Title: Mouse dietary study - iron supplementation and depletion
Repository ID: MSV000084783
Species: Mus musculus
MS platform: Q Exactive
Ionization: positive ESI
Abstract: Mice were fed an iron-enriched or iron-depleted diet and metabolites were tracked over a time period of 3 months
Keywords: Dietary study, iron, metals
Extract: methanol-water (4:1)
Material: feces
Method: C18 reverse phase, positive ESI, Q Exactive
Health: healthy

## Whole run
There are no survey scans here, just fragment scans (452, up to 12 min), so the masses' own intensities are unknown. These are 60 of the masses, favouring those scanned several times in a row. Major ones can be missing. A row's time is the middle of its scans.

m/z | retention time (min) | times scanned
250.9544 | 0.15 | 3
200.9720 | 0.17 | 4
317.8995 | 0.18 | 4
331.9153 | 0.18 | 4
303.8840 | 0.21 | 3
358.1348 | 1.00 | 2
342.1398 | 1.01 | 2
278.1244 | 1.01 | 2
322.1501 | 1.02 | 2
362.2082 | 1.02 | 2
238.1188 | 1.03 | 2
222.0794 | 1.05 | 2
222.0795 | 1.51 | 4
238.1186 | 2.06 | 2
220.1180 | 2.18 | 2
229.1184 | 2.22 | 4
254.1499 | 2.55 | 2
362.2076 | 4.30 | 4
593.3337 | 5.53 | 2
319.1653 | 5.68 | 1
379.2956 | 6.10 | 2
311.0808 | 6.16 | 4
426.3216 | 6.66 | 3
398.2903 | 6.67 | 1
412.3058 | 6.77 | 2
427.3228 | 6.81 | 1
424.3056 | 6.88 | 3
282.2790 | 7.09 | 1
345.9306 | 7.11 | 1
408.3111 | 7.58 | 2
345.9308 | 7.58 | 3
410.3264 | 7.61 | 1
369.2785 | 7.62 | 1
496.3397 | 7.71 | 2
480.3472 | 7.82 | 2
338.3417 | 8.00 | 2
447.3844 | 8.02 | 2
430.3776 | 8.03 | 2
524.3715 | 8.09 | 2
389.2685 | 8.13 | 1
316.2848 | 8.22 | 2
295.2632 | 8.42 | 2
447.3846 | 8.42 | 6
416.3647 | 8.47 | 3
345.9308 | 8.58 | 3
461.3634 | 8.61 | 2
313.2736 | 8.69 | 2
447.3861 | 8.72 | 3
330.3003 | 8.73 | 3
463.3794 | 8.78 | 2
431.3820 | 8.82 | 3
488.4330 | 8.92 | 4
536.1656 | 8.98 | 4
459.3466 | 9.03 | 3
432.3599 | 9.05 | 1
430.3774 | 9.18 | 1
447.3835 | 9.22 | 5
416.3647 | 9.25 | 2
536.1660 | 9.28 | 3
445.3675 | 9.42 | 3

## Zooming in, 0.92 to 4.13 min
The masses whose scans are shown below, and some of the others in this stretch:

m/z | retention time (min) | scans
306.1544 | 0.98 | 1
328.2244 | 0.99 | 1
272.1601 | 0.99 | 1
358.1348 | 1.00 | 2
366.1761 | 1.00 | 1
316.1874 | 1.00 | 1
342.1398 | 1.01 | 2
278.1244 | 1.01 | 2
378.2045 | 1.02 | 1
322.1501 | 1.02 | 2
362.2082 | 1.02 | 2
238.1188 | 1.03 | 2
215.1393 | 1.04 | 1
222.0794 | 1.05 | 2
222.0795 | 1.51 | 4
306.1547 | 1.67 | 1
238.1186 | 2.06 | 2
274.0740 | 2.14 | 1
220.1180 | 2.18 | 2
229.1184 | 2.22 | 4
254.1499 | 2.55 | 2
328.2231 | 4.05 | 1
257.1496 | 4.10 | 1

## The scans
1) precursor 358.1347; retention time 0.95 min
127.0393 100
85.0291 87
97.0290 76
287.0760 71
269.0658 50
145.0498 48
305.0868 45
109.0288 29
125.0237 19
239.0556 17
Ion C12H24NO11+, likely [M+NH4]+ of C12H20O11; structure open.
Peaks:
85.0291 C4H5O2+
97.0290 C5H5O2+
109.0288 C6H5O2+
125.0237 C6H5O3+
127.0393 C6H7O3+
145.0498 C6H9O4+
239.0556 C11H11O6+
269.0658 C12H13O7+
287.0760 C12H15O8+
305.0868 C12H17O9+ (loss of 2 H2O + NH3)

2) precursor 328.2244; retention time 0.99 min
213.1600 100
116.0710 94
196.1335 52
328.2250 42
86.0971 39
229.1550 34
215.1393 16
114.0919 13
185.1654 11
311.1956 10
Ion C16H30N3O4+, likely [M+H]+ of C16H29N3O4; structure open. Class: Carboxylic acids and derivatives.
Peaks:
86.0971 C5H12N+
114.0919 C6H12NO+
116.0710 C5H10NO2+
185.1654 C10H21N2O+
196.1335 C11H18NO2+
213.1600 C11H21N2O2+
215.1393 C10H19N2O3+
229.1550 C11H21N2O3+ (loss of C5H9NO)
328.2250 C16H30N3O4+ (precursor)
Structure candidates for C16H29N3O4 [M+H]+, most likely first:
15% Val-Leu-Pro, CC(C)CC(NC(=O)C(N)C(C)C)C(=O)N1CCCC1C(=O)O
10% Val-Ile-Pro, CCC(C)C(NC(=O)C(N)C(C)C)C(=O)N1CCCC1C(=O)O
5% Ile-Val-Pro, CCC(C)C(N)C(=O)NC(C(=O)N1CCCC1C(=O)O)C(C)C
5% Leu-Val-Pro, CC(C)CC(N)C(=O)NC(C(=O)N1CCCC1C(=O)O)C(C)C
65% something else

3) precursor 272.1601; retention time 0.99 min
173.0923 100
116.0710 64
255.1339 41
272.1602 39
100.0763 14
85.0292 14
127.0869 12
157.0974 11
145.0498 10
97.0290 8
Ion C12H22N3O4+, likely [M+H]+ of C12H21N3O4; structure open. Class: Carboxylic acids and derivatives.
Peaks:
85.0292 C4H5O2+
97.0290 C5H5O2+
100.0763 C5H10NO+
116.0710 C5H10NO2+
127.0869 C6H11N2O+
145.0498 C6H9O4+
157.0974 C7H13N2O2+
173.0923 C7H13N2O3+ (loss of C5H9NO)
255.1339 C12H19N2O4+ (loss of NH3)
272.1602 C12H22N3O4+ (precursor)

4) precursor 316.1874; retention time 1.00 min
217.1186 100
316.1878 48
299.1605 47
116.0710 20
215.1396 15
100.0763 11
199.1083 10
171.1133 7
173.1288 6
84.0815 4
Ion C14H26N3O5+, likely [M+H]+ of C14H25N3O5; structure open.
Peaks:
84.0815 C5H10N+
100.0763 C5H10NO+
116.0710 C5H10NO2+
171.1133 C8H15N2O2+
173.1288 C8H17N2O2+
199.1083 C9H15N2O3+
215.1396 C10H19N2O3+
217.1186 C9H17N2O4+ (loss of C5H9NO)
299.1605 C14H23N2O5+ (loss of NH3)
316.1878 C14H26N3O5+ (precursor)

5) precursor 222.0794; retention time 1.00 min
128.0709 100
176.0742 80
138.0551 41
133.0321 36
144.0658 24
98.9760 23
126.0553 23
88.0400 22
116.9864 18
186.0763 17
Ion C8H16NO4S+, likely [M+H]+ of C8H15NO4S; structure open. Class: Carboxylic acids and derivatives.
Peaks:
88.0400 C3H6NO2+
98.9760 H3O4S+
126.0553 C6H8NO2+
128.0709 C6H10NO2+ (loss of C2H6O2S)
133.0321 C5H9O2S+ (loss of C3H7NO2)
138.0551 C7H8NO2+
144.0658 C6H10NO3+ (loss of C2H6OS)
176.0742 C7H14NO2S+ (loss of CH2O2)
186.0763 C8H12NO4+

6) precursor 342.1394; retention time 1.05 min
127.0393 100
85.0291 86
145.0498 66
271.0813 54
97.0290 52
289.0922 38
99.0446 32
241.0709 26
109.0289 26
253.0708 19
Ion C12H24NO10+, likely [M+NH4]+ of C12H20O10; structure open.
Peaks:
85.0291 C4H5O2+
97.0290 C5H5O2+
99.0446 C5H7O2+
109.0289 C6H5O2+
127.0393 C6H7O3+
145.0498 C6H9O4+
241.0709 C11H13O6+
253.0708 C12H13O6+
271.0813 C12H15O7+
289.0922 C12H17O8+ (loss of 2 H2O + NH3)

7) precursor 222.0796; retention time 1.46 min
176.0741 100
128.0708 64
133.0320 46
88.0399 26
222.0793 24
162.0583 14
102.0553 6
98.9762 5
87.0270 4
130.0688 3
Ion C8H16NO4S+, likely [M+H]+ of C8H15NO4S; structure open. Class: Carboxylic acids and derivatives.
Peaks:
87.0270 C4H7S+
88.0399 C3H6NO2+
102.0553 C4H8NO2+
128.0708 C6H10NO2+ (loss of C2H6O2S)
133.0320 C5H9O2S+ (loss of C3H7NO2)
162.0583 C6H12NO2S+ (loss of C2H4O2)
176.0741 C7H14NO2S+ (loss of CH2O2)
222.0793 C8H16NO4S+ (precursor)
Structure candidates for C8H15NO4S [M+H]+, most likely first:
50% 2-(1-carboxyethylamino)-4-methylsulfanylbutanoic acid, CSCCC(NC(C)C(=O)O)C(=O)O
50% something else

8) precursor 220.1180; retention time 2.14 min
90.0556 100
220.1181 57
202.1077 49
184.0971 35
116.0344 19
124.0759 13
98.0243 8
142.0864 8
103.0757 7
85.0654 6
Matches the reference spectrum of pantothenic acid. Formula C9H17NO5, ion [M+H]+, structure CC(C)(CO)C(O)C(=O)NCCC(=O)O.
Peaks:
85.0654 C5H9O+
90.0556 C3H8NO2+
98.0243 C4H4NO2+
103.0757 C5H11O2+
116.0344 C4H6NO3+
124.0759 C7H10NO+
142.0864 C7H12NO2+ (loss of C2H6O3)
184.0971 C9H14NO3+ (loss of 2 H2O)
202.1077 C9H16NO4+ (loss of H2O)
220.1181 C9H18NO5+ (precursor)

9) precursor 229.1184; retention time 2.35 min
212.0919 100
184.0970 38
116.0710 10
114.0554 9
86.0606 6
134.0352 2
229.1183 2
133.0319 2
Ion C10H17N2O4+, likely [M+H]+ of C10H16N2O4; structure open. Class: Carboxylic acids and derivatives.
Peaks:
86.0606 C4H8NO+
114.0554 C5H8NO2+
116.0710 C5H10NO2+
184.0970 C9H14NO3+ (loss of CH3NO)
212.0919 C10H14NO4+ (loss of NH3)
229.1183 C10H17N2O4+ (precursor)
Structure candidates for C10H16N2O4 [M+H]+, most likely first:
22% NC(=O)CCCC(=O)N1CCCC1C(=O)O (in silico)
5% CC(CC(N)=O)C(=O)N1CCCC1C(=O)O
73% something else

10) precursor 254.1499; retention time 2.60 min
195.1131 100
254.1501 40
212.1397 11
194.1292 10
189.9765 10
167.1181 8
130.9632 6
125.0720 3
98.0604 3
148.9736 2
Ion C12H20N3O3+, likely [M+H]+ of C12H19N3O3; structure open.
Peaks:
167.1181 C9H15N2O+ (loss of C3H5NO2)
194.1292 C10H16N3O+ (loss of C2H4O2)
195.1131 C10H15N2O2+ (loss of C2H5NO)
212.1397 C10H18N3O2+ (loss of C2H2O)
254.1501 C12H20N3O3+ (precursor)
Structure candidates for C12H19N3O3 [M+H]+, most likely first:
22% CC(=O)NCCCC1NC(=O)C2CCCN2C1=O (in silico)
78% something else

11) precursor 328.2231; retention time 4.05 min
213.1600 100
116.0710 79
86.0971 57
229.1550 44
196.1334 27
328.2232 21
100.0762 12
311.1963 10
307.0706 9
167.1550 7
Ion C16H30N3O4+, likely [M+H]+ of C16H29N3O4; structure open. Class: Carboxylic acids and derivatives.
Peaks:
86.0971 C5H12N+
100.0762 C5H10NO+
116.0710 C5H10NO2+
167.1550 C10H19N2+
196.1334 C11H18NO2+
213.1600 C11H21N2O2+
229.1550 C11H21N2O3+ (loss of C5H9NO)
311.1963 C16H27N2O4+ (loss of NH3)
328.2232 C16H30N3O4+ (precursor)
Structure candidates for C16H29N3O4 [M+H]+, most likely first:
15% Val-Leu-Pro, CC(C)CC(NC(=O)C(N)C(C)C)C(=O)N1CCCC1C(=O)O
10% Val-Ile-Pro, CCC(C)C(NC(=O)C(N)C(C)C)C(=O)N1CCCC1C(=O)O
5% Ile-Val-Pro, CCC(C)C(N)C(=O)NC(C(=O)N1CCCC1C(=O)O)C(C)C
5% Leu-Val-Pro, CC(C)CC(N)C(=O)NC(C(=O)N1CCCC1C(=O)O)C(C)C
65% something else

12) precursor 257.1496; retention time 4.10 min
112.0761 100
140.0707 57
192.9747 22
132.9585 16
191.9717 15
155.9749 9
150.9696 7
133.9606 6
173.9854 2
Composition C12H21N2O4+; not identified further. Class: Carboxylic acids and derivatives.
Peaks:
112.0761 C6H10NO+
140.0707 C7H10NO2+

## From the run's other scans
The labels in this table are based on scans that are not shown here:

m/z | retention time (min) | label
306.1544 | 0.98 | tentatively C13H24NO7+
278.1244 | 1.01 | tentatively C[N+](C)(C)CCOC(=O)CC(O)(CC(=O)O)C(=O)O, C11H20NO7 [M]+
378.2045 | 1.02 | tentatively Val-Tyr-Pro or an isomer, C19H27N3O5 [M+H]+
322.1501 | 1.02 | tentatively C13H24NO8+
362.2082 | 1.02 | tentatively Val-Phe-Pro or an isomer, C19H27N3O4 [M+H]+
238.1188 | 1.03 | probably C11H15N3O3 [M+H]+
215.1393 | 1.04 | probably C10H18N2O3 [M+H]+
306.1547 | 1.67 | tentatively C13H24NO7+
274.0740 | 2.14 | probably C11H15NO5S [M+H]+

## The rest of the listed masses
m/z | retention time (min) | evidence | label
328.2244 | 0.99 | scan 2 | probably C16H29N3O4 [M+H]+
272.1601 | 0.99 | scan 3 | probably C12H21N3O4 [M+H]+
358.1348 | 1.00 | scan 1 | probably C12H20O11 [M+NH4]+
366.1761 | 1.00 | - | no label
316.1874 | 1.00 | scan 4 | probably C14H25N3O5 [M+H]+
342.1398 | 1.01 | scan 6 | probably C12H20O10 [M+NH4]+
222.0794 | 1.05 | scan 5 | probably C8H15NO4S [M+H]+
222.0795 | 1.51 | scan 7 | probably C8H15NO4S [M+H]+
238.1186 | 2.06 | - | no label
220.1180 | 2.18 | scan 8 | putatively pantothenic acid, C9H17NO5 [M+H]+
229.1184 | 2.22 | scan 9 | probably C10H16N2O4 [M+H]+
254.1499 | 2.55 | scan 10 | probably C12H19N3O3 [M+H]+
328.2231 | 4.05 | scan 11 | probably C16H29N3O4 [M+H]+
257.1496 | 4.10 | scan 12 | C12H21N2O4+